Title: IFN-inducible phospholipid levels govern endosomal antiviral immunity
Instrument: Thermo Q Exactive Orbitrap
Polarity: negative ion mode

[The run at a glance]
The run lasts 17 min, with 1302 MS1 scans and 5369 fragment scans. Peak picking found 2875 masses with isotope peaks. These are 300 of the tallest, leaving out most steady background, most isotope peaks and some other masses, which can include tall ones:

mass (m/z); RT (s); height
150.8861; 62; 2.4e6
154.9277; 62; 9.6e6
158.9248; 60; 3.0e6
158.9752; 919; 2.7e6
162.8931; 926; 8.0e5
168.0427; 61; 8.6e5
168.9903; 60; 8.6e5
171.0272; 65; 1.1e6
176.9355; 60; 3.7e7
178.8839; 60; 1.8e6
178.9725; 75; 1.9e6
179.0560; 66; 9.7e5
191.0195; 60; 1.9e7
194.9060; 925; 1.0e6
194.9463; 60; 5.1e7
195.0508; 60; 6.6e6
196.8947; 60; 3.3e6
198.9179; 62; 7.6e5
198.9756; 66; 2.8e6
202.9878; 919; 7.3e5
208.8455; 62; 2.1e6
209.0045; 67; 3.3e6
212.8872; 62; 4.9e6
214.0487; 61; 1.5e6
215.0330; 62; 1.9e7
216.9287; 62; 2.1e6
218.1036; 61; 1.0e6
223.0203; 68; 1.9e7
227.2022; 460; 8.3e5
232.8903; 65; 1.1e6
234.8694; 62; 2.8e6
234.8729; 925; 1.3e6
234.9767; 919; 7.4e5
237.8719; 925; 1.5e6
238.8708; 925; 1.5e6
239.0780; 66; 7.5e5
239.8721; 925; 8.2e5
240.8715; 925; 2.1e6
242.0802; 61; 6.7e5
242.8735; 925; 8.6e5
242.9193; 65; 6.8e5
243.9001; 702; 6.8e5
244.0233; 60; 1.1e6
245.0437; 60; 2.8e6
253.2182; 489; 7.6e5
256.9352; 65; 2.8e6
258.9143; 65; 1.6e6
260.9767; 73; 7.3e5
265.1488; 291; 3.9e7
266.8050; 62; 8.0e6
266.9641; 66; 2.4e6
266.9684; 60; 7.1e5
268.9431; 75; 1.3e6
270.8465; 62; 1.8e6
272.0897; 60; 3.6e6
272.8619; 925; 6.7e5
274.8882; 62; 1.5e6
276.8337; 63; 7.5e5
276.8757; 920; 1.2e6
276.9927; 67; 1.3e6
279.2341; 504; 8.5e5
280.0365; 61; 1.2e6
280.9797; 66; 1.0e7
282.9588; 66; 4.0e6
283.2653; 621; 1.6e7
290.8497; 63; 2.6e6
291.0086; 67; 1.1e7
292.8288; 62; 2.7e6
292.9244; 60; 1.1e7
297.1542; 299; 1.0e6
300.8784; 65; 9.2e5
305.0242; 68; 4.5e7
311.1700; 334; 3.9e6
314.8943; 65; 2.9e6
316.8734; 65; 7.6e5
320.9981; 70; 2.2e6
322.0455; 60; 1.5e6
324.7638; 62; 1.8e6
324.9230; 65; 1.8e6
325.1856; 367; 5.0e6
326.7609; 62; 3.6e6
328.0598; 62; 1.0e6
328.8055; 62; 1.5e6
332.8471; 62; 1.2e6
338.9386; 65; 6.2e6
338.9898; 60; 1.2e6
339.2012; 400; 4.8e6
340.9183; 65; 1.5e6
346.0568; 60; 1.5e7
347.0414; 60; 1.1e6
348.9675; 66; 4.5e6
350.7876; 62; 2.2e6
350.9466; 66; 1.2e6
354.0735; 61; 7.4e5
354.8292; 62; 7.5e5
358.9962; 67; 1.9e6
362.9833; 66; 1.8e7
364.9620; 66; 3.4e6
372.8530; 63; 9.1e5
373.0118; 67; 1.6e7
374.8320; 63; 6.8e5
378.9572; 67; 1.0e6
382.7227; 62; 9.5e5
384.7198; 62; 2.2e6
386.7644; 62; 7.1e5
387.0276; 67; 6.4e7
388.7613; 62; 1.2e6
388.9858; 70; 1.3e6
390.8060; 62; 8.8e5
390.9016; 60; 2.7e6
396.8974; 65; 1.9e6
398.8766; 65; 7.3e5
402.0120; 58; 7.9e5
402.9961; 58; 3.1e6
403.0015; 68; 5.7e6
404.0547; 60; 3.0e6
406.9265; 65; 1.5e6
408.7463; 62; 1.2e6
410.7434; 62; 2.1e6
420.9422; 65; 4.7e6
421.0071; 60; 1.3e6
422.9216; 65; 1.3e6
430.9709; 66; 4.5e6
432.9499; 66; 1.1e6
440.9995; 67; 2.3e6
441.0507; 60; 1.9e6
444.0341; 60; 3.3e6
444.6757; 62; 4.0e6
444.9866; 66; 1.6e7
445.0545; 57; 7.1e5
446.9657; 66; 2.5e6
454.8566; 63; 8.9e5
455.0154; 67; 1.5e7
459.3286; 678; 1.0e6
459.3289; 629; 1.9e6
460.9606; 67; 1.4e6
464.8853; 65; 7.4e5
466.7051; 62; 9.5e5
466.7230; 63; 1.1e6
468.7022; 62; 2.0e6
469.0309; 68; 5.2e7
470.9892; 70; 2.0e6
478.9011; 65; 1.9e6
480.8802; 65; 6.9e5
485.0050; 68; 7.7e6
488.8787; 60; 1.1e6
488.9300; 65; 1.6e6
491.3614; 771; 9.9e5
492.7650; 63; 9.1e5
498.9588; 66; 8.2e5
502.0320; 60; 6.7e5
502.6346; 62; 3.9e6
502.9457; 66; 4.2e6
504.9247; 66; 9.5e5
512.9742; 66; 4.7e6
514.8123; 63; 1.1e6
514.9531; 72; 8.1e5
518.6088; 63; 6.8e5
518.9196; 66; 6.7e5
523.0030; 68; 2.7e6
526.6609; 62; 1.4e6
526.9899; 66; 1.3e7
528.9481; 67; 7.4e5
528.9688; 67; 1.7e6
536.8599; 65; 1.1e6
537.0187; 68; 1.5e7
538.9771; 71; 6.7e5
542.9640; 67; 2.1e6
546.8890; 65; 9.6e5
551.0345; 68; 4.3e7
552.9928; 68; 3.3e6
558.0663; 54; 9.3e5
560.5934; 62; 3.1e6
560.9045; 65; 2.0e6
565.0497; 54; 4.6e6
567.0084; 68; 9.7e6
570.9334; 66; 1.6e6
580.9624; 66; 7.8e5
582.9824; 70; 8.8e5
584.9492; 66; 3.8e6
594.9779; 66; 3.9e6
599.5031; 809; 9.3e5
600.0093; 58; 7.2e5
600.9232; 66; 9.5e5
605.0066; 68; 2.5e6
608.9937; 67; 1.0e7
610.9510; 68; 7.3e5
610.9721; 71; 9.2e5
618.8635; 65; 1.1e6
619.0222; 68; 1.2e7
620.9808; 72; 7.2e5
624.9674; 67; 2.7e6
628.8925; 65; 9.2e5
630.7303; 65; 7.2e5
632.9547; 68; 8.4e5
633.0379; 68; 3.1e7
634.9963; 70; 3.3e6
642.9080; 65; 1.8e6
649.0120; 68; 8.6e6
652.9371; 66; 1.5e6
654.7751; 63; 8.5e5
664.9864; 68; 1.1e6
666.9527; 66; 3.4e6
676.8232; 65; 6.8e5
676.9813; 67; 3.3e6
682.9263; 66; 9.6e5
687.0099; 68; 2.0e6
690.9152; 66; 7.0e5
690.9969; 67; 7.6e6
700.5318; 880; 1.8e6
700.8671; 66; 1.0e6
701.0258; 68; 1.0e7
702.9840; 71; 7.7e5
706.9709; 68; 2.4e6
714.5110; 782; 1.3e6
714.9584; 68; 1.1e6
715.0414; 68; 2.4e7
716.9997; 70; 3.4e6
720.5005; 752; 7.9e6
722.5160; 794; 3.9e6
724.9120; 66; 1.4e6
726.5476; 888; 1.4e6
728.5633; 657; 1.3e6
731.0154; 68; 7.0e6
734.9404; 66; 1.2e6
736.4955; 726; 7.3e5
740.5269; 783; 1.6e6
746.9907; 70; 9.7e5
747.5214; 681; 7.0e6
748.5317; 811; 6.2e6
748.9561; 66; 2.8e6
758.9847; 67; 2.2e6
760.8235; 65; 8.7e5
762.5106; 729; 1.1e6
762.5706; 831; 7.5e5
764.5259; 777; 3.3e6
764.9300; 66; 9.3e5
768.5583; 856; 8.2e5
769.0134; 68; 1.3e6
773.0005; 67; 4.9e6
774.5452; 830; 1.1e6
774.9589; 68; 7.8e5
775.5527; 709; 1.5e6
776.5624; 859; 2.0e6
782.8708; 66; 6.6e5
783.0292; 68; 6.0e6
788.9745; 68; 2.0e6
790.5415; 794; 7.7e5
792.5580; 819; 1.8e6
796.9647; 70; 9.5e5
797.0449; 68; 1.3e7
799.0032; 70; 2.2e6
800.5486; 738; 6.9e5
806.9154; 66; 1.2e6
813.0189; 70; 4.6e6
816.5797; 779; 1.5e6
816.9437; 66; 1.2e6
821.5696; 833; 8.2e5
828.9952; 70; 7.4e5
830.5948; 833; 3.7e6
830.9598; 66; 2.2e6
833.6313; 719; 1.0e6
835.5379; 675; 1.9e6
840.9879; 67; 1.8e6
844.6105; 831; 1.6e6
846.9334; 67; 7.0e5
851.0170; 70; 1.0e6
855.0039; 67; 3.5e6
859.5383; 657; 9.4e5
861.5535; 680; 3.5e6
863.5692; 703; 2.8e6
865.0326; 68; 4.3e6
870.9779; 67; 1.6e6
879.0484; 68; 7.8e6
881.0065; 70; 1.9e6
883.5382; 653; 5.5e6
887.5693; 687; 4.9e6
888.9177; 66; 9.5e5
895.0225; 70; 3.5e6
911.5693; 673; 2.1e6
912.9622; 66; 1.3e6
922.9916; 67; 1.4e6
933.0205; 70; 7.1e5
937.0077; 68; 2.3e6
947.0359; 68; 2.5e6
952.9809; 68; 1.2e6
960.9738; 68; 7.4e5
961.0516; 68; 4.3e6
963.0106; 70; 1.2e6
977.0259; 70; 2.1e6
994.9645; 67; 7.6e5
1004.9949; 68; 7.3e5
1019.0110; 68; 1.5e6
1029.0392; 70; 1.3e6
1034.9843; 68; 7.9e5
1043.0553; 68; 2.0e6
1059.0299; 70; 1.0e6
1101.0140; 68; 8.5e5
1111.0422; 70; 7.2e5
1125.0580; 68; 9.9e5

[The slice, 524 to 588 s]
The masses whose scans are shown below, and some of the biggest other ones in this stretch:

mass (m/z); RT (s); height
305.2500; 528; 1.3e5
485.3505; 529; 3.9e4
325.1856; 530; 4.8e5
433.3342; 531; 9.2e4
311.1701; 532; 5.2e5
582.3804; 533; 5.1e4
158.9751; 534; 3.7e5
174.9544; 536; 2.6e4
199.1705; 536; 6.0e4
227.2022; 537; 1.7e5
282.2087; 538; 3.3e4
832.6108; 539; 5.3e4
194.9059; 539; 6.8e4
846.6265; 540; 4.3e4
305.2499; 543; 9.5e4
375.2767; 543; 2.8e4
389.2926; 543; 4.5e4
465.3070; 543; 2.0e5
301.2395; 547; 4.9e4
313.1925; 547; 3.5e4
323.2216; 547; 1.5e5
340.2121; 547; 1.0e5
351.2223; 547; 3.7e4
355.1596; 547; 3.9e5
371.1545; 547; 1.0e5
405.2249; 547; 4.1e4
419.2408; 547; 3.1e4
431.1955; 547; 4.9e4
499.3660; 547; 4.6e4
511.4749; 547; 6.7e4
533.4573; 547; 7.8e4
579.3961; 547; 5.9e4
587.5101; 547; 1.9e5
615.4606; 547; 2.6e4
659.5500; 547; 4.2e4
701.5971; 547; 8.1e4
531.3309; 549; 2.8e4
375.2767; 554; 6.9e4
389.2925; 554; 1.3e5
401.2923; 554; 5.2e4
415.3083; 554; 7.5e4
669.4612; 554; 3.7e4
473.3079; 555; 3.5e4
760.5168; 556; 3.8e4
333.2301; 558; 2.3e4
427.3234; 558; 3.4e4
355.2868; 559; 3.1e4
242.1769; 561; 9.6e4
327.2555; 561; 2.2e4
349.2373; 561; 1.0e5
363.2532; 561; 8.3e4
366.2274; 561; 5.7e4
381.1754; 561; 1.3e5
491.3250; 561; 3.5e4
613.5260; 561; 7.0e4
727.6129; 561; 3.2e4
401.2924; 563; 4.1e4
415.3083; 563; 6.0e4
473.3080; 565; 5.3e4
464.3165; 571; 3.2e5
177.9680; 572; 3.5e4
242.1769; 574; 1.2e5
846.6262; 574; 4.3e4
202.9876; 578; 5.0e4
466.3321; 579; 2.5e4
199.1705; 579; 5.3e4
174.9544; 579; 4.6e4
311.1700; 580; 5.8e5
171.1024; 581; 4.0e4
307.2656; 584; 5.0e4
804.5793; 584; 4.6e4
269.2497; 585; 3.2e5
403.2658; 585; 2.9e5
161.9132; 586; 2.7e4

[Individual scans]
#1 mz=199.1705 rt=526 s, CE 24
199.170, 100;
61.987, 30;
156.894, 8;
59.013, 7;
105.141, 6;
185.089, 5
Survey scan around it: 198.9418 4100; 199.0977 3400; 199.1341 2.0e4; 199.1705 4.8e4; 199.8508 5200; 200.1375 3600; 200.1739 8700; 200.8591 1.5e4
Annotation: The ion is C12H23O2-. A better scan would help confirm this.

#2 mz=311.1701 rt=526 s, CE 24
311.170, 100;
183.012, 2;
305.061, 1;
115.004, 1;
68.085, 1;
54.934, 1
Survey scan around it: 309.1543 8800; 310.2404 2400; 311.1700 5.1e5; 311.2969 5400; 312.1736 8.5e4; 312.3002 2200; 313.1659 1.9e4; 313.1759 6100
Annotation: Tentatively C11-LAS, CCCCCCC(CCCC)c1ccc(S(=O)(=O)O)cc1 or a related isomer (C17H28O3S, [M-H]-).

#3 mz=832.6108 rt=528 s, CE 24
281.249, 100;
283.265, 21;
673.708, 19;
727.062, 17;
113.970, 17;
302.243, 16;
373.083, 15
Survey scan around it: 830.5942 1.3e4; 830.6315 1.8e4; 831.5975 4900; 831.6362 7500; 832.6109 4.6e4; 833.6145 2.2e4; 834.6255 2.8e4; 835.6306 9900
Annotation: Ion C45H87NO10P-, likely [M+HCOO]- of C44H86NO8P; structure open. Likely class: Glycerophospholipids.
Peak assignments: 283.265 C18H35O2- | 281.249 C18H33O2-

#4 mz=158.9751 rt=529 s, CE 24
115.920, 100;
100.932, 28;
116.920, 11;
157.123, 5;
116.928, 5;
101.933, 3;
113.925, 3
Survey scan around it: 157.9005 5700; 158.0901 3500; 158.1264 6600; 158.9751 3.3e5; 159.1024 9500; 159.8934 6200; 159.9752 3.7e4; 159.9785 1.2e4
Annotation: Reads as inorganic or metal-containing ion.

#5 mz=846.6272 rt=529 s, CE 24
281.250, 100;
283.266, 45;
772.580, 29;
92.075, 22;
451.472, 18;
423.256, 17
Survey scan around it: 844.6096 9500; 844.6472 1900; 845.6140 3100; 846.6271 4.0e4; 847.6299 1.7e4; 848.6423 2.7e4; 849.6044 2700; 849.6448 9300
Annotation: Ion C46H89NO10P-, likely [M+CH3COO]- of C44H86NO8P; structure open. Likely class: Glycerophospholipids.
Peak assignments: 423.256 C27H35O4- | 283.266 C18H35O2- | 281.250 C18H33O2-

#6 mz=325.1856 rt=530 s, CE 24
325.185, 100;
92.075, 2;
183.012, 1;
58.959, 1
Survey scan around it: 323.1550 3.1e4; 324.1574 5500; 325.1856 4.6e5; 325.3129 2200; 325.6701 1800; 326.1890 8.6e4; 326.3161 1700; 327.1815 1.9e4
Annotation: Best ion formula, uncertain: C18H29O3S-. A better scan would help confirm this.

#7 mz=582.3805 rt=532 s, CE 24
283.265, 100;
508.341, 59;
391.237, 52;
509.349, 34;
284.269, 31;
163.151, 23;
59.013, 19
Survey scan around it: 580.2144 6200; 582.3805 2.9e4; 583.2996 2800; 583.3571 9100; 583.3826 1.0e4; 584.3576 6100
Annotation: A weak lead: LPC 18:0, C26H54NO7P, [M+CH3COO]-.
Peak assignments: 508.341 C25H51NO7P- (loss of C3H6O2) | 283.265 C18H35O2- | 163.151 C12H19-

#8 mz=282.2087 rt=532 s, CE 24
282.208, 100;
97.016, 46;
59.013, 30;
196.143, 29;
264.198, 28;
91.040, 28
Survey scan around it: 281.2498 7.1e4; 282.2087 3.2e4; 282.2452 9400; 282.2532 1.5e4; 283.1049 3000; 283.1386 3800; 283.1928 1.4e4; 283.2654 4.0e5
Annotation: Best ion formula, uncertain: C16H28NO3-.

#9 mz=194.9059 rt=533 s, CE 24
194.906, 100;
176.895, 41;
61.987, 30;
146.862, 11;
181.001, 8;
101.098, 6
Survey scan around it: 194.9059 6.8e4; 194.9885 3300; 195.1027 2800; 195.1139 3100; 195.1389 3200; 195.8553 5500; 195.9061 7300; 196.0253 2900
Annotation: Reads as inorganic or metal-containing ion.

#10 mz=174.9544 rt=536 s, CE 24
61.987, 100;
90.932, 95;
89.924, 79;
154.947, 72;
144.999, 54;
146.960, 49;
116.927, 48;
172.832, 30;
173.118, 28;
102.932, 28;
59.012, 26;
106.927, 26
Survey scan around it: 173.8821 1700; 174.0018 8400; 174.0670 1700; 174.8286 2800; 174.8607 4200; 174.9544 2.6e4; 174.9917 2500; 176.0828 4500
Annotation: Reads as inorganic or metal-containing ion.

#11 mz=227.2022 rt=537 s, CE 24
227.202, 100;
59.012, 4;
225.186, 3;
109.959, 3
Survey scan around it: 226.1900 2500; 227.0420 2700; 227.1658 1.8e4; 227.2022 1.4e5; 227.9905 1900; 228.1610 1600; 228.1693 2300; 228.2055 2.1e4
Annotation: Best ion formula, uncertain: C14H27O2-.

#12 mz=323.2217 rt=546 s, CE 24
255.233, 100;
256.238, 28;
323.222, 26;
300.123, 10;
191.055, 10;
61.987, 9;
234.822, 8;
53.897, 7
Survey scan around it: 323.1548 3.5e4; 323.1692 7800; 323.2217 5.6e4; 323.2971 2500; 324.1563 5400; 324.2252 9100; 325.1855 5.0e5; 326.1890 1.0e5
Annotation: The ion is C17H32NaO4-. This ion alone may not settle the call.
Peak assignments: 323.222 C17H32NaO4- (precursor) | 255.233 C16H31O2- (loss of CHNaO2)

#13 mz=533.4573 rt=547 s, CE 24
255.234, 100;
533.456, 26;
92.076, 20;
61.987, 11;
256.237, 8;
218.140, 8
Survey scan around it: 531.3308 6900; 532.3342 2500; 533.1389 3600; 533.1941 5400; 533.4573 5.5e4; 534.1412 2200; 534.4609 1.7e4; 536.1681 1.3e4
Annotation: The ion is C32H62NaO4-. This ion alone may not settle the call.
Peak assignments: 533.456 C32H62NaO4- (precursor) | 255.234 C16H31O2-

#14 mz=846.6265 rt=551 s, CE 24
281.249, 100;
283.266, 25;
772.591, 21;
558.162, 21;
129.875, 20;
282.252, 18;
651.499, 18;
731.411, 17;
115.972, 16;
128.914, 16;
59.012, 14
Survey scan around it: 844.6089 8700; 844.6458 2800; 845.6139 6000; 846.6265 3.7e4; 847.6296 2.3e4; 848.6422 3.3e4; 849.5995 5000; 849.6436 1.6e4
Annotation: Lipid: PC 18:0_18:1 (C44H86NO8P, [M+CH3COO]-).
Peak assignments: 651.499 C35H72O8P- | 281.249 C18H33O2-

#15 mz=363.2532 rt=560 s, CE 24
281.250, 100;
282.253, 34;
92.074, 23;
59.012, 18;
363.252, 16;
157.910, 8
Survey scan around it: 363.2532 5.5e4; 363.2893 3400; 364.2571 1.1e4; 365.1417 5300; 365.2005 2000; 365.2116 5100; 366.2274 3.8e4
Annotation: Best ion formula, uncertain: C22H35O4-.
Peak assignments: 363.252 C22H35O4- (precursor) | 281.250 C18H33O2- (loss of C4H2O2)

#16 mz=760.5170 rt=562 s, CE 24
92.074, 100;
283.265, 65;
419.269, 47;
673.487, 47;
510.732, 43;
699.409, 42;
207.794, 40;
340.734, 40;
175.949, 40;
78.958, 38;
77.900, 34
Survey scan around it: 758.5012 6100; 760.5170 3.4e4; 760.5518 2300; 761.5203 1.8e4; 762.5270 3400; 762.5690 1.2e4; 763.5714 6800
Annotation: Best ion formula, uncertain: C40H75NO10P-. Some main peaks are unassigned, so the spectrum may be mixed.

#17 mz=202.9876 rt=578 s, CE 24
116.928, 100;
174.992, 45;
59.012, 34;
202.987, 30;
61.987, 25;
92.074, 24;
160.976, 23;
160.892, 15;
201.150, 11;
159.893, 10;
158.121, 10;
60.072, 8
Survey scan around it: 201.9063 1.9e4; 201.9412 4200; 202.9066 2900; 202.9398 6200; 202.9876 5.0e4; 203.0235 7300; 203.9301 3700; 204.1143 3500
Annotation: Neutral losses: CO to 174.992, C2H2O to 160.976.

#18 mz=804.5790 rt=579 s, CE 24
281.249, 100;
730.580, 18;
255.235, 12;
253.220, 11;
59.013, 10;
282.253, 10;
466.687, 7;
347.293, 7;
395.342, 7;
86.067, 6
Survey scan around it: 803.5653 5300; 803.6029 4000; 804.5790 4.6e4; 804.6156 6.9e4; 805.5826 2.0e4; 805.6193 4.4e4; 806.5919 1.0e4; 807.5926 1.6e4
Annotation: [M+HCOO]- of PC 34:1, C42H82NO8P. A better scan would help confirm this. The spectrum may be mixed.
Peak assignments: 281.249 C18H33O2-

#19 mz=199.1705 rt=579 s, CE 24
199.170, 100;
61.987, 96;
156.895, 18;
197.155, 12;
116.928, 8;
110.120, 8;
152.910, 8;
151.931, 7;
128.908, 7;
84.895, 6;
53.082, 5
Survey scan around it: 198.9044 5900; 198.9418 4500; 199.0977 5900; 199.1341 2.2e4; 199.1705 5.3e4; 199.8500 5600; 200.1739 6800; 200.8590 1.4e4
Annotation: Reads as inorganic or metal-containing ion.

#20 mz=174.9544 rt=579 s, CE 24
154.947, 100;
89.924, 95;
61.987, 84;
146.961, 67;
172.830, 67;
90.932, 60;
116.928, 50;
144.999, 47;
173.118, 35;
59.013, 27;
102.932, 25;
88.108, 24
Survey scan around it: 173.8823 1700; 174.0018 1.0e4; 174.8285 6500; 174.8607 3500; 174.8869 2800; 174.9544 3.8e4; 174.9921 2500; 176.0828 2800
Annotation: Reads as inorganic or metal-containing ion.

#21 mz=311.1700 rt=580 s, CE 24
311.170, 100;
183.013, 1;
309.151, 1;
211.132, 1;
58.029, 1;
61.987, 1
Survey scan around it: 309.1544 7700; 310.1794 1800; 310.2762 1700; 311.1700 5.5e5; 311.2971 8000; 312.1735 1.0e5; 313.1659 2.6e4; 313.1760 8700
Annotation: Best ion formula, uncertain: C17H27O3S-. A better scan would help confirm this.

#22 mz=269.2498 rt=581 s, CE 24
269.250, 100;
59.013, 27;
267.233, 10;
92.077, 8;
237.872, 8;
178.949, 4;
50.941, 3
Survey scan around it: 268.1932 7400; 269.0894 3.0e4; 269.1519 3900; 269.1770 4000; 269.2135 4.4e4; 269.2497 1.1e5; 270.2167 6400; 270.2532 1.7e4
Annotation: Ion C17H33O2-, likely [M-H]- of C17H34O2; structure open.

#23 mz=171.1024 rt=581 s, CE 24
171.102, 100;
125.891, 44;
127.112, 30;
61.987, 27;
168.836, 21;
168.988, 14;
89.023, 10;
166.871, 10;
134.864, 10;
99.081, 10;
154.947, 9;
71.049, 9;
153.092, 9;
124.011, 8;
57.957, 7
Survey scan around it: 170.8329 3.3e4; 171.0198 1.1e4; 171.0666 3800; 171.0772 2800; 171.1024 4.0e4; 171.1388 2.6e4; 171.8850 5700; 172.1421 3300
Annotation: Neutral losses: CO2 to 127.112. The spectrum may be mixed.

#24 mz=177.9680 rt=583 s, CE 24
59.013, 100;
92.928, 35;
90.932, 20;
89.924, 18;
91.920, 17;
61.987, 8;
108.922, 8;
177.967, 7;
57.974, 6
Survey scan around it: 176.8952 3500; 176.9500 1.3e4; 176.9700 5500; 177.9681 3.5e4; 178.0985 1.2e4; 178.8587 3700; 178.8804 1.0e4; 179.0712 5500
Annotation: Reads as inorganic or metal-containing ion.

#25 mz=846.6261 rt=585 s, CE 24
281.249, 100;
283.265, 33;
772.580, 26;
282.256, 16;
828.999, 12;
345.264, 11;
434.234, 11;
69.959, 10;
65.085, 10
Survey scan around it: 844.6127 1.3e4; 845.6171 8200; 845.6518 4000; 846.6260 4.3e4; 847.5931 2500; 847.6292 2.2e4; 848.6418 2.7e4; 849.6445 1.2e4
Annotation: The ion is C46H89NO10P-. Likely class: Glycerophospholipids.
Peak assignments: 283.265 C18H35O2- | 281.249 C18H33O2-

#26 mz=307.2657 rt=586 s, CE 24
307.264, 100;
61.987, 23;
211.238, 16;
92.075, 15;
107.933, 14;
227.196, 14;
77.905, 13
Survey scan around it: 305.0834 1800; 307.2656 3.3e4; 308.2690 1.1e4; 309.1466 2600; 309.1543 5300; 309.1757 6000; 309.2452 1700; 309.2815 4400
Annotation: Best ion formula, uncertain: C20H35O2-.

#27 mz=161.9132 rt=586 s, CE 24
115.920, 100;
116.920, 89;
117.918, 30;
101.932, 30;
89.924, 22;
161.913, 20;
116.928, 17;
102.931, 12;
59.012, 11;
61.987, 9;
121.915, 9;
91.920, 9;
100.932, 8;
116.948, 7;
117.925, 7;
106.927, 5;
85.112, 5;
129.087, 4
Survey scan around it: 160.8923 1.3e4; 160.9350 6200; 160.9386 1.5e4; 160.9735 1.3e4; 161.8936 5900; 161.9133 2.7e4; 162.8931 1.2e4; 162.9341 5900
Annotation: Reads as inorganic or metal-containing ion.

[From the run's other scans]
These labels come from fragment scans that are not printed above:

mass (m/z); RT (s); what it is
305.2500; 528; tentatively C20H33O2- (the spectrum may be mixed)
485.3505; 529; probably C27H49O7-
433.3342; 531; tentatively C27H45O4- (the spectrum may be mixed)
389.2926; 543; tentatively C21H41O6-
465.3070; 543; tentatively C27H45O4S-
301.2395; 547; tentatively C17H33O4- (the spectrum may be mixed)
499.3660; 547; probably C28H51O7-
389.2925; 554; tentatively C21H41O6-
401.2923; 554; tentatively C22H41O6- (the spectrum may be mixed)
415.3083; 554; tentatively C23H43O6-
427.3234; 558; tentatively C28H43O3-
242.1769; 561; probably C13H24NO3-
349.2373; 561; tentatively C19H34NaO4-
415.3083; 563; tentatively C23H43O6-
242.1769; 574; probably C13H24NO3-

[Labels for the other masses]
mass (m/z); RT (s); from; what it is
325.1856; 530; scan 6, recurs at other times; tentatively C18H29O3S- (perhaps background, or a peak's tail)
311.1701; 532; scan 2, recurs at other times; tentatively C11-LAS or an isomer, C17H28O3S [M-H]-, usually a lab contaminant (perhaps background, or a peak's tail)
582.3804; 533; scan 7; tentatively LPC 18:0, C26H54NO7P [M+CH3COO]-
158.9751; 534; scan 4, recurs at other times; probably an inorganic or metal-containing ion (perhaps background, or a peak's tail)
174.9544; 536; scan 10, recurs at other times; probably an inorganic or metal-containing ion (perhaps background, or a peak's tail)
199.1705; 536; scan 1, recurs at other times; probably C12H23O2- (perhaps background, or a peak's tail)
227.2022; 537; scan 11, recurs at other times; tentatively C14H27O2- (perhaps background, or a peak's tail)
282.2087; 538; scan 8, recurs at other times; tentatively C16H28NO3- (perhaps background, or a peak's tail)
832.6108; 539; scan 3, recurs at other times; probably C44H86NO8P [M+HCOO]- (perhaps background, or a peak's tail)
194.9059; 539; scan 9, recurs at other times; probably an inorganic or metal-containing ion (perhaps background, or a peak's tail)
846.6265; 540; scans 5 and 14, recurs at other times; PC 18:0_18:1, C44H86NO8P [M+CH3COO]- (perhaps background, or a peak's tail)
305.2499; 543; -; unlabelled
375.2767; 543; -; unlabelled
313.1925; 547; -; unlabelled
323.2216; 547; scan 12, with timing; probably [M-H+HCOONa]- of the molecule that gives 301.2395 (tentatively C16H32O2)
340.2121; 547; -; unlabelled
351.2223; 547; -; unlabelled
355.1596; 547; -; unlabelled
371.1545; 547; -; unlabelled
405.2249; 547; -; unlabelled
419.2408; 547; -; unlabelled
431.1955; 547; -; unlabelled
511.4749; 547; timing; probably [2M-H]- of the molecule that gives 301.2395 (tentatively C16H32O2)
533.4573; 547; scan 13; probably C32H62NaO4-
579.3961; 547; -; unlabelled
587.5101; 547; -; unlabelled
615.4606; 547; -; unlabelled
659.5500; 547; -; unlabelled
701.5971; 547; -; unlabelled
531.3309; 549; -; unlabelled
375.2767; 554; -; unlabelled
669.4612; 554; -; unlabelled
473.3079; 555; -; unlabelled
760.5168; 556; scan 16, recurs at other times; tentatively C40H75NO10P- (the spectrum may be mixed) (perhaps background, or a peak's tail)
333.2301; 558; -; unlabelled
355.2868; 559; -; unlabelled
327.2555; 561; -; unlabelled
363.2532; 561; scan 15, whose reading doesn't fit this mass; unlabelled
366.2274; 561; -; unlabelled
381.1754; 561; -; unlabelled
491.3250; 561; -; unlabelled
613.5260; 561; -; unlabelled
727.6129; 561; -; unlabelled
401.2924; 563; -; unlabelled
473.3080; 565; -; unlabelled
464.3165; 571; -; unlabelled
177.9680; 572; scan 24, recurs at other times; probably an inorganic or metal-containing ion (perhaps background, or a peak's tail)
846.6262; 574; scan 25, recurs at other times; C46H89NO10P- (perhaps background, or a peak's tail)
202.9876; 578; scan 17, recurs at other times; unlabelled (perhaps background, or a peak's tail)
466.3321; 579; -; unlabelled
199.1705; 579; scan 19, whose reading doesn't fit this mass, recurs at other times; unlabelled (perhaps background, or a peak's tail)
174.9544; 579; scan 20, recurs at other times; probably an inorganic or metal-containing ion (perhaps background, or a peak's tail)
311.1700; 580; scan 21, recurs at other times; tentatively C17H27O3S- (perhaps background, or a peak's tail)
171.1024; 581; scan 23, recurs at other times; unlabelled (perhaps background, or a peak's tail)
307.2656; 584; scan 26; tentatively C20H35O2-
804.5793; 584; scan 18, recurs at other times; likely PC 34:1, C42H82NO8P [M+HCOO]- (the spectrum may be mixed) (perhaps background, or a peak's tail)
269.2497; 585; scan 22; probably C17H34O2 [M-H]-
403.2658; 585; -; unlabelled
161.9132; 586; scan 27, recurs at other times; probably an inorganic or metal-containing ion (perhaps background, or a peak's tail)

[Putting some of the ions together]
- At 547 s, 3 masses probably come from one molecule, C16H32O2: 301.2395 [M+HCOO]-, 323.2216 [M-H+HCOONa]- and 511.4749 [2M-H]-.